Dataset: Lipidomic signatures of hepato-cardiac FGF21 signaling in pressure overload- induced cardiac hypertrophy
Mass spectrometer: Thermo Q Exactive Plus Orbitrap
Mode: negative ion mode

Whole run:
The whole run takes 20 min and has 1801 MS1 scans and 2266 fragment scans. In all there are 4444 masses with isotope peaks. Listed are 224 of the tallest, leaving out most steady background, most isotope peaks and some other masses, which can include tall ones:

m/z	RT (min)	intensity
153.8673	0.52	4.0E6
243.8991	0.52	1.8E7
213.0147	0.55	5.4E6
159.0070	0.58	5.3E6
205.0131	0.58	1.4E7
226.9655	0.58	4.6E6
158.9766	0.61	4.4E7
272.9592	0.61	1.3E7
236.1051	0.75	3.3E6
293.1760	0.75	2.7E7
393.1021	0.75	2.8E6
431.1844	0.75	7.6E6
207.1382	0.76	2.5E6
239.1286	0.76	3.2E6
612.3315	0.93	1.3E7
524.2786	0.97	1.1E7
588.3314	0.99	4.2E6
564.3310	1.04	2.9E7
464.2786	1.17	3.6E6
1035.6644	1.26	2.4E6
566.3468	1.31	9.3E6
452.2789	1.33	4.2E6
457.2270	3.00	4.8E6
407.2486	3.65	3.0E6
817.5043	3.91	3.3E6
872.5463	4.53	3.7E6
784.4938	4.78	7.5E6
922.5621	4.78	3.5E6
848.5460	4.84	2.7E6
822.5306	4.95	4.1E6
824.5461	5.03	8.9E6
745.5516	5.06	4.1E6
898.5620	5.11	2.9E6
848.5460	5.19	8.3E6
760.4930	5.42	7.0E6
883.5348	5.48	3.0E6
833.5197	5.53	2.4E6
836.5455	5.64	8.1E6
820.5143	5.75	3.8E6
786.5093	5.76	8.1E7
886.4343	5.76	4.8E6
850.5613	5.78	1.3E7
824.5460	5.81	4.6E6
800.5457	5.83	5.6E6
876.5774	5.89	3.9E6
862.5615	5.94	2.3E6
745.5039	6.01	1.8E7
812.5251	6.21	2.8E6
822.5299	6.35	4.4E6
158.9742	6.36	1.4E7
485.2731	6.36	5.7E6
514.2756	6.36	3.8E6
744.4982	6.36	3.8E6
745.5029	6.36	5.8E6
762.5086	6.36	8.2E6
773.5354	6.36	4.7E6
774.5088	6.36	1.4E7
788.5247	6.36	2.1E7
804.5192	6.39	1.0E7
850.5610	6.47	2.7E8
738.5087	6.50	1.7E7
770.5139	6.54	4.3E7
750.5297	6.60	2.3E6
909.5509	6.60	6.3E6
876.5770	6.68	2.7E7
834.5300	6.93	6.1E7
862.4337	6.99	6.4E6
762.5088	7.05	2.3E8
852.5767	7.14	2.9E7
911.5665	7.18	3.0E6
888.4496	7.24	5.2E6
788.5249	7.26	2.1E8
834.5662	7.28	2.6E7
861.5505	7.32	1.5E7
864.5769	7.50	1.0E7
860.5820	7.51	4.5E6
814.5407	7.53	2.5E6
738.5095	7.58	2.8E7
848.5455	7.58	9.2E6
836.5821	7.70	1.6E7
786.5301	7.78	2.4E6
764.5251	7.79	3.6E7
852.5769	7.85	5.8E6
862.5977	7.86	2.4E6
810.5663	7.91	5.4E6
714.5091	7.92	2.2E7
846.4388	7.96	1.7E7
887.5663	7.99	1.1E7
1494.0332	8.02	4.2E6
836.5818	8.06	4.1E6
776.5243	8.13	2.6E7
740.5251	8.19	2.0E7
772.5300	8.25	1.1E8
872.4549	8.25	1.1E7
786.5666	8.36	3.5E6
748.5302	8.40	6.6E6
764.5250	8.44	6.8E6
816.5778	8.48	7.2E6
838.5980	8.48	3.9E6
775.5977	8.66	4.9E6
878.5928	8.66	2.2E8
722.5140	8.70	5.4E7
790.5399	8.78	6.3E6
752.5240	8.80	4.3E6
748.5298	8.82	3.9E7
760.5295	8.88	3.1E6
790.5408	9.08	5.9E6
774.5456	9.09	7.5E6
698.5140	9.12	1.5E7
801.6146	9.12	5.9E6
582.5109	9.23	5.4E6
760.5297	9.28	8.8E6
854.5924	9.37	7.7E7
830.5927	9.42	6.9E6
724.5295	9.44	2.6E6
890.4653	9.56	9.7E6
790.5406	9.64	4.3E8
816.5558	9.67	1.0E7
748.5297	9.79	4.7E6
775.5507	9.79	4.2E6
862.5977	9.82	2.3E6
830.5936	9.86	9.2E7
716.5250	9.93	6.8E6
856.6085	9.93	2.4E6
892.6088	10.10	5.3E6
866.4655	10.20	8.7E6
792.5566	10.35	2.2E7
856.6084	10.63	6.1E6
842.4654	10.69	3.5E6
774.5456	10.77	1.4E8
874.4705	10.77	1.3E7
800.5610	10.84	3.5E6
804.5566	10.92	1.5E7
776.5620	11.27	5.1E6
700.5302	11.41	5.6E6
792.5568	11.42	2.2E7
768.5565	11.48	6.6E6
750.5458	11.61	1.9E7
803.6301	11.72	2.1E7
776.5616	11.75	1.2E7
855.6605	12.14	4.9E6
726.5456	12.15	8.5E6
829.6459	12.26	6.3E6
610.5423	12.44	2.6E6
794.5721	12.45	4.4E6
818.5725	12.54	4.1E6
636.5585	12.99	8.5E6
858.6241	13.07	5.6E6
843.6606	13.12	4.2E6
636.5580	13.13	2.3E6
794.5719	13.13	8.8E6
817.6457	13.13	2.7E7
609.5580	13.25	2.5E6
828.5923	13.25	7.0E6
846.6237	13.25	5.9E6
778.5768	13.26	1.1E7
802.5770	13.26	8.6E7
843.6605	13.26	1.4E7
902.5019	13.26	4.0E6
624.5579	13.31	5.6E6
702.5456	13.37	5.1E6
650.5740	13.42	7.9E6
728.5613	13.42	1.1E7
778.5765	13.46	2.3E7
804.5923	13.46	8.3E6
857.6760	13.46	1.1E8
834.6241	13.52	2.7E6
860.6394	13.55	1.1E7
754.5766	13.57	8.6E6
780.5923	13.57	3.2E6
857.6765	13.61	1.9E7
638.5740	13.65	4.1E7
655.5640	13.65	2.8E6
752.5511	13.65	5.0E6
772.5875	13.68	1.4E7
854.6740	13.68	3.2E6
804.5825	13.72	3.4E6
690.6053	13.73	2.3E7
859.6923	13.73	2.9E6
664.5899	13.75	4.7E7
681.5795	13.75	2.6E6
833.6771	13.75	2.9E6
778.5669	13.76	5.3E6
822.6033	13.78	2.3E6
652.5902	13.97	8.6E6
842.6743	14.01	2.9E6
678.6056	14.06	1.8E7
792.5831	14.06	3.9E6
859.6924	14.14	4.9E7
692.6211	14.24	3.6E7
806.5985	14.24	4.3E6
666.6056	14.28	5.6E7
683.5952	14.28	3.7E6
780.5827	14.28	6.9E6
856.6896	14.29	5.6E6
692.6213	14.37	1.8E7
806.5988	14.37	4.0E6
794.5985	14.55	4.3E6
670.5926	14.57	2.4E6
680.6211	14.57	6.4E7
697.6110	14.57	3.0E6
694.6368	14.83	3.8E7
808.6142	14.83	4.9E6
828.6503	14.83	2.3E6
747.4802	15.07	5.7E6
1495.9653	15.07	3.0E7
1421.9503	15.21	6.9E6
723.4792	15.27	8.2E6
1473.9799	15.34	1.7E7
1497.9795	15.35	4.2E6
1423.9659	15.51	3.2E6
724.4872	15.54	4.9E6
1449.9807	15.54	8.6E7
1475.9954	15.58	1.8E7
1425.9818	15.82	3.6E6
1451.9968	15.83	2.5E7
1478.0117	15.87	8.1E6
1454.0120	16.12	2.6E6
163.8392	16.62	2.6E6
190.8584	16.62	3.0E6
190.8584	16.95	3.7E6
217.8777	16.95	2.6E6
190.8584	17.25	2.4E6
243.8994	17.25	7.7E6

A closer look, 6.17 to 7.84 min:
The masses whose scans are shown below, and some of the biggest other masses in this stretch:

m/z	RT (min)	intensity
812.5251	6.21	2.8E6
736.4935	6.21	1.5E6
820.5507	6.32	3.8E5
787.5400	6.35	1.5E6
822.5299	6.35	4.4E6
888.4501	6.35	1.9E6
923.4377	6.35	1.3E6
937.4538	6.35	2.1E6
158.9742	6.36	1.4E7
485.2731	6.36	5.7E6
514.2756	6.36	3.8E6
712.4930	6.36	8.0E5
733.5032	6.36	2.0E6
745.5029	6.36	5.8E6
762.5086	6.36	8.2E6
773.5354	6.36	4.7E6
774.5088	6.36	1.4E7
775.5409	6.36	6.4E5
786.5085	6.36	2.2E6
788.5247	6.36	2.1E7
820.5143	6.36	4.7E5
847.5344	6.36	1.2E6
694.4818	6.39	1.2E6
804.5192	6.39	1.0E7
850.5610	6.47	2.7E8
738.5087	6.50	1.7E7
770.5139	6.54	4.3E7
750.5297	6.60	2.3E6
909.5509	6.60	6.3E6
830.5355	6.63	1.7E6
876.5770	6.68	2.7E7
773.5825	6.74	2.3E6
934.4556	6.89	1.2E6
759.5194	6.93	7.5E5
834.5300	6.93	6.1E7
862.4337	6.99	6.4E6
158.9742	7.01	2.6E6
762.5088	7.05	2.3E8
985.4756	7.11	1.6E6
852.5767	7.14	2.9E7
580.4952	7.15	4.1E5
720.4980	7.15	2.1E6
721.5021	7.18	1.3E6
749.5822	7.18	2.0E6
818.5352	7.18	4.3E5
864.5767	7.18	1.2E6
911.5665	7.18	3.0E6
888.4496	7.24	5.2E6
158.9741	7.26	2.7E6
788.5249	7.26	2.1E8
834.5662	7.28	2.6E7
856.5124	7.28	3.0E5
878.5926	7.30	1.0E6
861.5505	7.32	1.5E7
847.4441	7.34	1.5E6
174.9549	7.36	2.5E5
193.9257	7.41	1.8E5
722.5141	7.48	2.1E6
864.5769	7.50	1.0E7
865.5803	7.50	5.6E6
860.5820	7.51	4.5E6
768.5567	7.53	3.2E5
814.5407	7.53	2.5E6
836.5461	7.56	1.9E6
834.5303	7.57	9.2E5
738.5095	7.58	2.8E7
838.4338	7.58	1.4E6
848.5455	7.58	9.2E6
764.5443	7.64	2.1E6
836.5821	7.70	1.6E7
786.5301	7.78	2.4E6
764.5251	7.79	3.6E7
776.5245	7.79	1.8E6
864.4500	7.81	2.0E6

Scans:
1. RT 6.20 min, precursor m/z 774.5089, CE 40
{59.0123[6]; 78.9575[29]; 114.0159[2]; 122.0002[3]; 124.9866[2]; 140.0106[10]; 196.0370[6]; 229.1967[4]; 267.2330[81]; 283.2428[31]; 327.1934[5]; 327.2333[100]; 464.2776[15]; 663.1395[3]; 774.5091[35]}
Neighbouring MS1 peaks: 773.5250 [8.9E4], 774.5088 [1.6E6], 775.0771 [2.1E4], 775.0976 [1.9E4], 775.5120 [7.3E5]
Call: [M-H]- of PE 17:1_22:6, C44H74NO8P (rule-based lipid annotation).
Peak assignments:
- 196.0370: C5H11NO5P-
- 267.2330: C17H31O2-
- 283.2428: C21H31-
- 327.1934: C14H32O6P-
- 327.2333: C22H31O2-
- 464.2776: C22H43NO7P-
- 774.5091: precursor

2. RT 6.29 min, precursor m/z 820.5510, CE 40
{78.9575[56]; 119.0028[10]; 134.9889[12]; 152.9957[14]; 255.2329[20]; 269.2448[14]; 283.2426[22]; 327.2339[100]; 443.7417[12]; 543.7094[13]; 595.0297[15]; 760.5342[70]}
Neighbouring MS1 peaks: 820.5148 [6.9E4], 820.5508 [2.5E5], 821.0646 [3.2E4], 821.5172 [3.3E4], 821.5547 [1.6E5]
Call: Likely formula C45H78NO7P ([M+HCOO]-, ion C46H79NO9P-).

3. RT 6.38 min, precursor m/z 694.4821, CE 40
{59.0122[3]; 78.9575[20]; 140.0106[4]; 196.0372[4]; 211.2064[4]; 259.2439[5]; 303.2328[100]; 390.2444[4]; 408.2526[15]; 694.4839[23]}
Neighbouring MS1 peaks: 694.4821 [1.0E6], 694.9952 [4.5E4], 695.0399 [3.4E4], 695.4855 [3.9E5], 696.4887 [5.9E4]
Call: Likely formula C39H70NO7P ([M-H]-, ion C39H69NO7P-). Class: Glycerophospholipids.
Peak assignments:
- 211.2064: C14H27O-
- 259.2439: C19H31-
- 303.2328: C20H31O2-
- 408.2526: C19H39NO6P-
- 694.4839: precursor

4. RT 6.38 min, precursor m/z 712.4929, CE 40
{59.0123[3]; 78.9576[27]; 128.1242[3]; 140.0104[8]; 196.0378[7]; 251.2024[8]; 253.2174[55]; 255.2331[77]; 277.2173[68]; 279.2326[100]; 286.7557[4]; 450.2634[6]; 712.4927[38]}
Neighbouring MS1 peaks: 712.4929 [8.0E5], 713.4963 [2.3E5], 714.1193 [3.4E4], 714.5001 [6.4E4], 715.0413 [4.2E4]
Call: Fragments are those of a phosphatidylethanolamine. Mass fits PE 34:3, C39H72NO8P, as [M-H]-.
Peak assignments:
- 196.0378: C5H11NO5P-
- 251.2024: C16H27O2-
- 253.2174: C16H29O2-
- 255.2331: C16H31O2-
- 277.2173: C18H29O2-
- 279.2326: C18H31O2-
- 450.2634: C21H41NO7P-
- 712.4927: precursor

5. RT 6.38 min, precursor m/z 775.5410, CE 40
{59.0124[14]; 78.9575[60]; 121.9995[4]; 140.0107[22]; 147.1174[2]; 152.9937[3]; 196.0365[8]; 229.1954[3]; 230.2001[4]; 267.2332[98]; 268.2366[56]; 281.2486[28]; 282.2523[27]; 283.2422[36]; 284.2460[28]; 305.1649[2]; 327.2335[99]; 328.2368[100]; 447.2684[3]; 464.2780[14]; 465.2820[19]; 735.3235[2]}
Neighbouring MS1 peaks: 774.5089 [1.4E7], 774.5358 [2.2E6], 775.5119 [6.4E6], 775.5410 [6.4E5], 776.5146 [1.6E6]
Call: Best ion formula, uncertain: C42H78O10P-. What was isolated is the M+2 isotope of that ion. The spectrum may be mixed.

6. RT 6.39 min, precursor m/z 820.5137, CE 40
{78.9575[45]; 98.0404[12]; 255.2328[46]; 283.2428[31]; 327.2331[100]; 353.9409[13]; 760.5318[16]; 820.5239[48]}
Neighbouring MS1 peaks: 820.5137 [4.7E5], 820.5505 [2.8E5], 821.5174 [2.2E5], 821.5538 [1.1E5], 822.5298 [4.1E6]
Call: Comes out with scan 1, and the two masses fit one molecule, C44H74NO8P, as [M-H]- there and [M+HCOO]- here. That would make the ion C45H75NO10P-.
Peak assignments:
- 255.2328: C16H31O2-
- 283.2428: C21H31-
- 327.2331: C22H31O2-

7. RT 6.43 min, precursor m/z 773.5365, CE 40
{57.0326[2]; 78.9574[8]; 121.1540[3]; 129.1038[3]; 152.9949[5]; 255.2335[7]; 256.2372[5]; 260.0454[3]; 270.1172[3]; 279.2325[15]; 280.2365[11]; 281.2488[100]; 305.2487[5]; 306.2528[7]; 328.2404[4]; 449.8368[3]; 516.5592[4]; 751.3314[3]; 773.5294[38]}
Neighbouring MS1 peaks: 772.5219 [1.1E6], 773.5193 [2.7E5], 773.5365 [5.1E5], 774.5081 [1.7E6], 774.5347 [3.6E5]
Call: Fragments are those of a phosphatidylglycerol (or its isomer BMP). Mass fits PG 18:1_18:1, C42H79O10P, as [M-H]-.
Peak assignments:
- 152.9949: C3H6O5P-
- 255.2335: C16H31O2-
- 279.2325: C18H31O2-
- 281.2488: C18H33O2-
- 305.2487: C20H33O2-
- 773.5294: precursor

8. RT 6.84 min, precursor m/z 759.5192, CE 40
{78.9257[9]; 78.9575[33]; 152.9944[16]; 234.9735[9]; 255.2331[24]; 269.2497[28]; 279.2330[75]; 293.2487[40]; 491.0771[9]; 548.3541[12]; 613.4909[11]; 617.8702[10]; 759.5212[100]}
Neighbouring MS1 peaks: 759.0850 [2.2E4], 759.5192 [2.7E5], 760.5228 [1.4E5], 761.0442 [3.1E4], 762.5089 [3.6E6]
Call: Fragments are those of a phosphatidylglycerol (or its isomer BMP). Mass fits PG 35:2, C41H77O10P, as [M-H]-.
Peak assignments:
- 255.2331: C16H31O2-
- 279.2330: C18H31O2-
- 293.2487: C19H33O2-
- 759.5212: precursor

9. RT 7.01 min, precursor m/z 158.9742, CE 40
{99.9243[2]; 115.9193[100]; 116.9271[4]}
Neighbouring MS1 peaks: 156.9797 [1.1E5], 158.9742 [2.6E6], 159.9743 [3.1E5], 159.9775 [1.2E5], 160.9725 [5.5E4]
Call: Reads as inorganic or metal-containing ion.

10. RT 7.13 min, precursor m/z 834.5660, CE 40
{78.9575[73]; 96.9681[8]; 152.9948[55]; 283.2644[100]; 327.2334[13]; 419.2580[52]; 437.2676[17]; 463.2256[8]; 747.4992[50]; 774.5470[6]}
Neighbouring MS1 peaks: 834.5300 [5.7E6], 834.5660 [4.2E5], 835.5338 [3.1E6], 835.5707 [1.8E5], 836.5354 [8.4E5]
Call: [M-H]- of C47H82NO9P; a weak lead is CCCCCC=CCC=CCC=CCC=CCC=CCCC(=O)OC(COC(=O)CCCCCCCCCCCCCCCCC)COP(=O)(O)OCC(N)C(C)=O or something close to it. Class: Glycerophospholipids. The spectrum may be mixed.
Chance of each structure for C47H82NO9P [M-H]-:
- 0.30 CCCCCC=CCC=CCC=CCC=CCC=CCCC(=O)OC(COC(=O)CCCCCCCCCCCCCCCCC)COP(=O)(O)OCC(N)C(C)=O
- 0.70 none of these
Peak assignments:
- 152.9948: C3H6O5P-
- 283.2644: C18H35O2-
- 327.2334: C22H31O2-
- 419.2580: C28H35O3-
- 437.2676: C21H42O7P-
- 463.2256: C25H36O6P-
- 747.4992: C46H70NO5P-•

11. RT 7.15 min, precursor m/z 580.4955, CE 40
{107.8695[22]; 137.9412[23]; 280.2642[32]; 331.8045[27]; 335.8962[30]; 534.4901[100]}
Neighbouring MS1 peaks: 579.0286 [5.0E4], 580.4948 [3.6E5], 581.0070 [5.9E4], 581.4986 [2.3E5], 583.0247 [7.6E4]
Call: Composition C35H66NO5-; not identified further.
Peak assignments:
- 280.2642: C18H34NO-
- 534.4901: C34H64NO3- (CH2O2 lost)

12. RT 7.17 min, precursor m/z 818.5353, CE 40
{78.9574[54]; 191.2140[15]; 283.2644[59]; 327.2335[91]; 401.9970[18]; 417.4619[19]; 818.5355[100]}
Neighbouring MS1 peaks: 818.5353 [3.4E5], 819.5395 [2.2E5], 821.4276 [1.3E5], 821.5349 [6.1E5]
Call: Composition C46H77NO9P-; not identified further. Class: Glycerophospholipids. Another ion of the same compound would help confirm this.
Peak assignments:
- 283.2644: C18H35O2-
- 327.2335: C22H31O2-
- 818.5355: precursor

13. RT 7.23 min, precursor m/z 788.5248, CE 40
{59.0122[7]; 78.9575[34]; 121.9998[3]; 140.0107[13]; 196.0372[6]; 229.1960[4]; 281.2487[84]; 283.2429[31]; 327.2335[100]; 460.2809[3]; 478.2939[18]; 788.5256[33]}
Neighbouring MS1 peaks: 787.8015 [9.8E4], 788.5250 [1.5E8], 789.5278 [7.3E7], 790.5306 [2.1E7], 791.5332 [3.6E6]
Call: The fragments point to phosphatidylethanolamine: PE 18:1_22:6, C45H76NO8P, [M-H]-.
Peak assignments:
- 140.0107: C6H4O4-•
- 196.0372: C5H11NO5P-
- 281.2487: C18H33O2-
- 283.2429: C21H31-
- 327.2335: C22H31O2-
- 478.2939: C23H45NO7P-
- 788.5256: precursor

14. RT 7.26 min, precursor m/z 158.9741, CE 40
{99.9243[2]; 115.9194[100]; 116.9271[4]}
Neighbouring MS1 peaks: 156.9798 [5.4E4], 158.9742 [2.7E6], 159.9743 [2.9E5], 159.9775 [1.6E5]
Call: Reads as inorganic or metal-containing ion.

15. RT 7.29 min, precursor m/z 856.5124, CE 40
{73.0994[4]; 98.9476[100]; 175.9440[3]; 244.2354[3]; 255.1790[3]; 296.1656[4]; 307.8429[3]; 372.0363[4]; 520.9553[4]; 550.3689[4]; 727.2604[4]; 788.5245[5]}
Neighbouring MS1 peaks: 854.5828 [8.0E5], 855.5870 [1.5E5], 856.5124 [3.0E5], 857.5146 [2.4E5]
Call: Elutes with scan 13, and together they fit one molecule, C45H76NO8P, as [M-H]- there and [M-H+HCOONa]- here. So this ion is probably C46H76NNaO10P-.

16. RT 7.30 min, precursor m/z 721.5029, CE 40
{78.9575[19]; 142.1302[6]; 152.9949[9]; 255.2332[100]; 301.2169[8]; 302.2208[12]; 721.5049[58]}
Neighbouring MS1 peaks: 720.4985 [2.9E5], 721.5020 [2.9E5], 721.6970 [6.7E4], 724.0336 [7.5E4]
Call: Level 3: PG 16:0_16:0 | C38H75O10P | [M-H]-.
Peak assignments:
- 152.9949: C3H6O5P-
- 255.2332: C16H31O2-
- 301.2169: C20H29O2-
- 721.5049: precursor

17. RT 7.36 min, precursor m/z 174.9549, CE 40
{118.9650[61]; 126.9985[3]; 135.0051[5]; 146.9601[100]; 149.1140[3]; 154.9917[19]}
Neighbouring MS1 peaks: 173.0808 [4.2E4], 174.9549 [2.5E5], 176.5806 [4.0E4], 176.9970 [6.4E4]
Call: Reads as inorganic or metal-containing ion.

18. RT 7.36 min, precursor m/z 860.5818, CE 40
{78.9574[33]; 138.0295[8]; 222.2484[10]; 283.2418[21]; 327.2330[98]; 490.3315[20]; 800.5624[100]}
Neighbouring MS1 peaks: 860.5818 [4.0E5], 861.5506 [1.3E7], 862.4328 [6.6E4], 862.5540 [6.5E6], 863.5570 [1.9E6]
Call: Composition C49H83NO9P-; not identified further.

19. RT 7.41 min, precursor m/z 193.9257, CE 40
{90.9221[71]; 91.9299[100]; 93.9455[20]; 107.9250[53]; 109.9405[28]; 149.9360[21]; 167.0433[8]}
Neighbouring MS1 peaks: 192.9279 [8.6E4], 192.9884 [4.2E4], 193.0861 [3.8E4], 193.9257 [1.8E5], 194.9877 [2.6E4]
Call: Reads as inorganic or metal-containing ion.

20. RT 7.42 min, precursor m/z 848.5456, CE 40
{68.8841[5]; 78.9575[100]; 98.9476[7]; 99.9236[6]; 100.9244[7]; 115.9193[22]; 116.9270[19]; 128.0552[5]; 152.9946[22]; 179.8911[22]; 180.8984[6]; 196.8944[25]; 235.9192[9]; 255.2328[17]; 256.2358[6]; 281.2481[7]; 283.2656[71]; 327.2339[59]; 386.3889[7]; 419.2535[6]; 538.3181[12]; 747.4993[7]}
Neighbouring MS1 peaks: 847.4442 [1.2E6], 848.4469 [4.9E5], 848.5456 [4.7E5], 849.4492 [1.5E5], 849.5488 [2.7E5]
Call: Best ion formula, uncertain: C47H79NO10P-. Another ion of the same compound would help confirm this. The spectrum may be mixed.

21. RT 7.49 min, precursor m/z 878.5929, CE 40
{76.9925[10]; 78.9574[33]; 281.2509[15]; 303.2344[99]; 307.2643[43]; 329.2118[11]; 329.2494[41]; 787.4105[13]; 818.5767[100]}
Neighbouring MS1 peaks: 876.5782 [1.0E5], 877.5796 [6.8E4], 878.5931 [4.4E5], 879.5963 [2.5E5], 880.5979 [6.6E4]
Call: Composition C49H85NO10P-; not identified further.

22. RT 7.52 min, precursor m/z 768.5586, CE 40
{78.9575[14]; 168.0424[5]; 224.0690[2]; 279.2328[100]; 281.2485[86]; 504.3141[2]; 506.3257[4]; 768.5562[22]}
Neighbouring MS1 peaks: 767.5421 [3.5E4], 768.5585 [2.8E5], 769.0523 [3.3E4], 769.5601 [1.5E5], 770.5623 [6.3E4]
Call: Likely formula C43H80NO8P ([M-H]-, ion C43H79NO8P-). Class: Glycerophospholipids.
Chance of each structure for C43H80NO8P [M-H]-:
- 0.14 PE-NMe2(18:2(9Z,12Z)/18:1(9Z)), CCCCCC=CCC=CCCCCCCCC(=O)OCC(COP(=O)(O)OCCN(C)C)OC(=O)CCCCCCCC=CCCCCCCCC
- 0.03 PE-NMe2(18:1(9Z)/18:2(9Z,12Z)), CCCCCC=CCC=CCCCCCCCC(=O)OC(COC(=O)CCCCCCCC=CCCCCCCCC)COP(=O)(O)OCCN(C)C
- 0.83 none of these
Peak assignments:
- 168.0424: C4H11NO4P-
- 279.2328: C18H31O2-
- 281.2485: C18H33O2-
- 506.3257: C25H49NO7P-
- 768.5562: precursor

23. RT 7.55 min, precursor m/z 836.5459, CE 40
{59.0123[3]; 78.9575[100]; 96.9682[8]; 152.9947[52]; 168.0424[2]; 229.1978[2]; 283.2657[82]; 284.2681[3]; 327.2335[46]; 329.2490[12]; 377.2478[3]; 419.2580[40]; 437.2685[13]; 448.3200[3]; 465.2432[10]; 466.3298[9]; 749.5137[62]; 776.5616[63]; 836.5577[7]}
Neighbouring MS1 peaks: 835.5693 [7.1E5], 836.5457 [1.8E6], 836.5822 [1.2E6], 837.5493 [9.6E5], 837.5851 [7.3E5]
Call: Appears at about the same time as scan 22, and the two masses fit one molecule, C43H80NO8P, as [M-H]- there and [M-H+HCOONa]- here. From this scan alone: [M-H]- of PS 18:0_22:5, C46H80NO10P (rule-based lipid annotation).
Peak assignments:
- 152.9947: C3H6O5P-
- 327.2335: C22H31O2-
- 329.2490: C22H33O2-
- 419.2580: C28H35O3-
- 437.2685: C28H37O4-
- 466.3298: C23H49NO6P-
- 749.5137: C43H74O8P- (C3H5NO2 lost)

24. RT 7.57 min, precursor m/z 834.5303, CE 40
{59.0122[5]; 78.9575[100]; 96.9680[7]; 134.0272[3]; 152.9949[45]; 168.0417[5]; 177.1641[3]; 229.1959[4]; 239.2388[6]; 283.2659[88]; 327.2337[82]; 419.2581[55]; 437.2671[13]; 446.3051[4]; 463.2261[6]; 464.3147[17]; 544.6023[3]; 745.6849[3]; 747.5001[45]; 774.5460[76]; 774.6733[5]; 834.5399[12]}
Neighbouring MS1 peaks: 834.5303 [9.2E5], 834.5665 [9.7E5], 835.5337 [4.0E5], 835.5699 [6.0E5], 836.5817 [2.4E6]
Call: Composition C46H77NO10P-; not identified further. Class: Glycerophospholipids. The spectrum may be mixed.
Peak assignments:
- 152.9949: C3H6O5P-
- 239.2388: C16H31O-
- 327.2337: C22H31O2-
- 419.2581: C28H35O3-
- 437.2671: C21H42O7P-
- 463.2261: C25H36O6P-
- 464.3147: C23H47NO6P-

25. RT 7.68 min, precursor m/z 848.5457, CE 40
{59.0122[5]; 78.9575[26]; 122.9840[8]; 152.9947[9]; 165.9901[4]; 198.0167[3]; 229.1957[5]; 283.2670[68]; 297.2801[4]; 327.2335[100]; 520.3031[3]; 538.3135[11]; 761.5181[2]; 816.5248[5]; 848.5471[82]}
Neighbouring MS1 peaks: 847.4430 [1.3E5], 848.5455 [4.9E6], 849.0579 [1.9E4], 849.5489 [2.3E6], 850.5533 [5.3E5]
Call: Likely formula C45H76NO8P ([M+CH3COO]-, ion C47H79NO10P-).
Peak assignments:
- 229.1957: C17H25-
- 297.2801: C19H37O2-
- 327.2335: C22H31O2-
- 538.3135: C25H49NO9P-
- 848.5471: precursor

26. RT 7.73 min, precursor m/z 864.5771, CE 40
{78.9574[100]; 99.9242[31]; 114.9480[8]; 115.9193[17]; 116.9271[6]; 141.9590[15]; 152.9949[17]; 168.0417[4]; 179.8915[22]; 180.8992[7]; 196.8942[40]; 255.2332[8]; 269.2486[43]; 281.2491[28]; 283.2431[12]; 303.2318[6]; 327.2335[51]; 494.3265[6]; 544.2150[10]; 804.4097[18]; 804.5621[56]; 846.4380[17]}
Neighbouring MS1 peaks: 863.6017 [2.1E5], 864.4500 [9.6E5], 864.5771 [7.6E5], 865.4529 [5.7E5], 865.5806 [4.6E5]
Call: Composition C48H83NO10P-; not identified further. The spectrum may be mixed.

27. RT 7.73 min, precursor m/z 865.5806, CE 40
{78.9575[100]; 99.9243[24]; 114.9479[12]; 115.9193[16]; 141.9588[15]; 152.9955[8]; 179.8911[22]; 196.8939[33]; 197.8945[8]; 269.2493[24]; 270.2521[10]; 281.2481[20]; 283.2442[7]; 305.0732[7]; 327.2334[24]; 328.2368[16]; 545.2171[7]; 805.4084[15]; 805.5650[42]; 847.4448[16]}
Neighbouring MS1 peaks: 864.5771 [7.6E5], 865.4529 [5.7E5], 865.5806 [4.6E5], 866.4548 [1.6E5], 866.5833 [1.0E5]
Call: Composition C48H83NO10P-; not identified further. What was isolated is the M+1 isotope of that ion. The spectrum may be mixed.

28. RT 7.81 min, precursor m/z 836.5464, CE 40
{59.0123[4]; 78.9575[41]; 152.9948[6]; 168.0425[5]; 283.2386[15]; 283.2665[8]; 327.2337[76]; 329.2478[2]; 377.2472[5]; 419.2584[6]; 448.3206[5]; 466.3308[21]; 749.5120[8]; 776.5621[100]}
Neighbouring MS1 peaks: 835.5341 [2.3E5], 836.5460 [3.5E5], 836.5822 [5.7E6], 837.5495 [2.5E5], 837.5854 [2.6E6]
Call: This mass peaks at the same time as that of scan 22, and the two masses fit one molecule, C43H80NO8P, as [M-H]- there and [M-H+HCOONa]- here. Without that clue: Composition C46H79NO10P-; not identified further. The spectrum may be mixed.

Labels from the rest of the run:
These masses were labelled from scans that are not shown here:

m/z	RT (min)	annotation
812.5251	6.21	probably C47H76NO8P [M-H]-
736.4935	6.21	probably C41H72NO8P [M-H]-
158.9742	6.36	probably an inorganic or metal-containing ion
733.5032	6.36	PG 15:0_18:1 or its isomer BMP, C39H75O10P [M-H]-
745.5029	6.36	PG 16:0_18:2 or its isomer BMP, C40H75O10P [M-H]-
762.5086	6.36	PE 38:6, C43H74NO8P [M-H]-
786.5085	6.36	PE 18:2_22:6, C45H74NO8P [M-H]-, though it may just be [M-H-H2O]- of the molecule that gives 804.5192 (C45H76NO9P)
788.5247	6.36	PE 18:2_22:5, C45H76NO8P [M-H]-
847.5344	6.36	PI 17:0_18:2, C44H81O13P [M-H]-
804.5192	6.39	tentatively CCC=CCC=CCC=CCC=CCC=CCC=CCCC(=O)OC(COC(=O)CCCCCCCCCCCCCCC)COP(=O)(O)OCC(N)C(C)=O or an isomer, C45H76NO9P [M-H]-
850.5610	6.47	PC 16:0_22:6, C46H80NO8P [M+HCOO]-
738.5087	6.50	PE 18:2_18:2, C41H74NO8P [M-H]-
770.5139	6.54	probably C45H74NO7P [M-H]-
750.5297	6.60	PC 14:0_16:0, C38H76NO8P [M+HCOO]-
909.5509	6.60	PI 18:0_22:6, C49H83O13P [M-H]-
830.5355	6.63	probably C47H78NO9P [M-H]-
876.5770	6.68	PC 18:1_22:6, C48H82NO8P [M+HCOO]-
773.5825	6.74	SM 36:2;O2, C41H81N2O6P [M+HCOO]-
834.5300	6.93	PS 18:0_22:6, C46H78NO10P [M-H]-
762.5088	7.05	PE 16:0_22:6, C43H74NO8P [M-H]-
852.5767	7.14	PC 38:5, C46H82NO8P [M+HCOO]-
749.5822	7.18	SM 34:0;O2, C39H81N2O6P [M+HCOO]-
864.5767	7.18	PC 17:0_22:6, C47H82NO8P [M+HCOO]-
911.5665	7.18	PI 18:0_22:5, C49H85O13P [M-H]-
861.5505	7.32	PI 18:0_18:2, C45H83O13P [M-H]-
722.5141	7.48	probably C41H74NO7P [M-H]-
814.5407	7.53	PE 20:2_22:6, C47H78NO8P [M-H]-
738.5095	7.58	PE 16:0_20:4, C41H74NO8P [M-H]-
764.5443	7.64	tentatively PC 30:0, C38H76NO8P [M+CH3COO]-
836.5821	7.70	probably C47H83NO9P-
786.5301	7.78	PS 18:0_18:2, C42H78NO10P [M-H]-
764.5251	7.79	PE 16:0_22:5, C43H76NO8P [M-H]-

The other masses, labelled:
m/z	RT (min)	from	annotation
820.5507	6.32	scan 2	probably C45H78NO7P [M+HCOO]-
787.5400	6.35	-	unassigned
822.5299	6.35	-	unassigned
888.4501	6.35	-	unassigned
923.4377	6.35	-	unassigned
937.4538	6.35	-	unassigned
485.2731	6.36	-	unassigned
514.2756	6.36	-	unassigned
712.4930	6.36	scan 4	PE 34:3, C39H72NO8P [M-H]-
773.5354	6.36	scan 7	PG 18:1_18:1 or its isomer BMP, C42H79O10P [M-H]-
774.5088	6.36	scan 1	PE 17:1_22:6, C44H74NO8P [M-H]-
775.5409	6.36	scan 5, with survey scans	probably an isotope peak of 773.5354
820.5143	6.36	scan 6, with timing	probably [M+HCOO]- of the molecule that gives 774.5088 (PE 17:1_22:6)
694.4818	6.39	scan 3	probably C39H70NO7P [M-H]-
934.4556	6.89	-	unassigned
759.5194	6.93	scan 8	PG 35:2 or its isomer BMP, C41H77O10P [M-H]-
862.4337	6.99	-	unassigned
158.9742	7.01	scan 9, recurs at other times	probably an inorganic or metal-containing ion (perhaps background, or a peak's tail)
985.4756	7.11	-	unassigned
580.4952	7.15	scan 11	C35H66NO5-
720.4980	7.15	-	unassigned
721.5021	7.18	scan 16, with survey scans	probably an isotope peak of 720.4980, and not the ion that its scan alone suggests
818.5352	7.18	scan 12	probably C46H77NO9P-
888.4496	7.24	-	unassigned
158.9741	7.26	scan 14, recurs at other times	probably an inorganic or metal-containing ion (perhaps background, or a peak's tail)
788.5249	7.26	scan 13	PE 18:1_22:6, C45H76NO8P [M-H]-
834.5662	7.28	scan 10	tentatively CCCCCC=CCC=CCC=CCC=CCC=CCCC(=O)OC(COC(=O)CCCCCCCCCCCCCCCCC)COP(=O)(O)OCC(N)C(C)=O or an isomer, C47H82NO9P [M-H]- (the spectrum may be mixed)
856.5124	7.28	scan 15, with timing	probably [M-H+HCOONa]- of the molecule that gives 788.5249 (PE 18:1_22:6)
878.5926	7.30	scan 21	probably C49H85NO10P-
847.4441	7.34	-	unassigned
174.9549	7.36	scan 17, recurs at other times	probably an inorganic or metal-containing ion (perhaps background, or a peak's tail)
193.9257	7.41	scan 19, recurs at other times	probably an inorganic or metal-containing ion (perhaps background, or a peak's tail)
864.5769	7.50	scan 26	probably C48H83NO10P- (the spectrum may be mixed)
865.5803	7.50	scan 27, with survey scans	probably an isotope peak of 864.5769
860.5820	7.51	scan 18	probably C49H83NO9P-
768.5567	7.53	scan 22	probably C43H80NO8P [M-H]-
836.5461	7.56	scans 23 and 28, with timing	PS 18:0_22:5, C46H80NO10P [M-H]-, though it may just be [M-H+HCOONa]- of the molecule that gives 768.5567 (C43H80NO8P)
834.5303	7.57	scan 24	C46H77NO10P- (the spectrum may be mixed)
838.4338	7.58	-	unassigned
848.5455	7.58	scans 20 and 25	probably C45H76NO8P [M+CH3COO]-
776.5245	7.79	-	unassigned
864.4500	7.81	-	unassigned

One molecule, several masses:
- At 6.36 min, 2 masses probably come from one molecule, PE 17:1_22:6 (C44H74NO8P): 774.5088 [M-H]- and 820.5143 [M+HCOO]-.
- At 7.26 min, 2 masses probably come from one molecule, PE 18:1_22:6 (C45H76NO8P): 788.5249 [M-H]- and 856.5124 [M-H+HCOONa]-.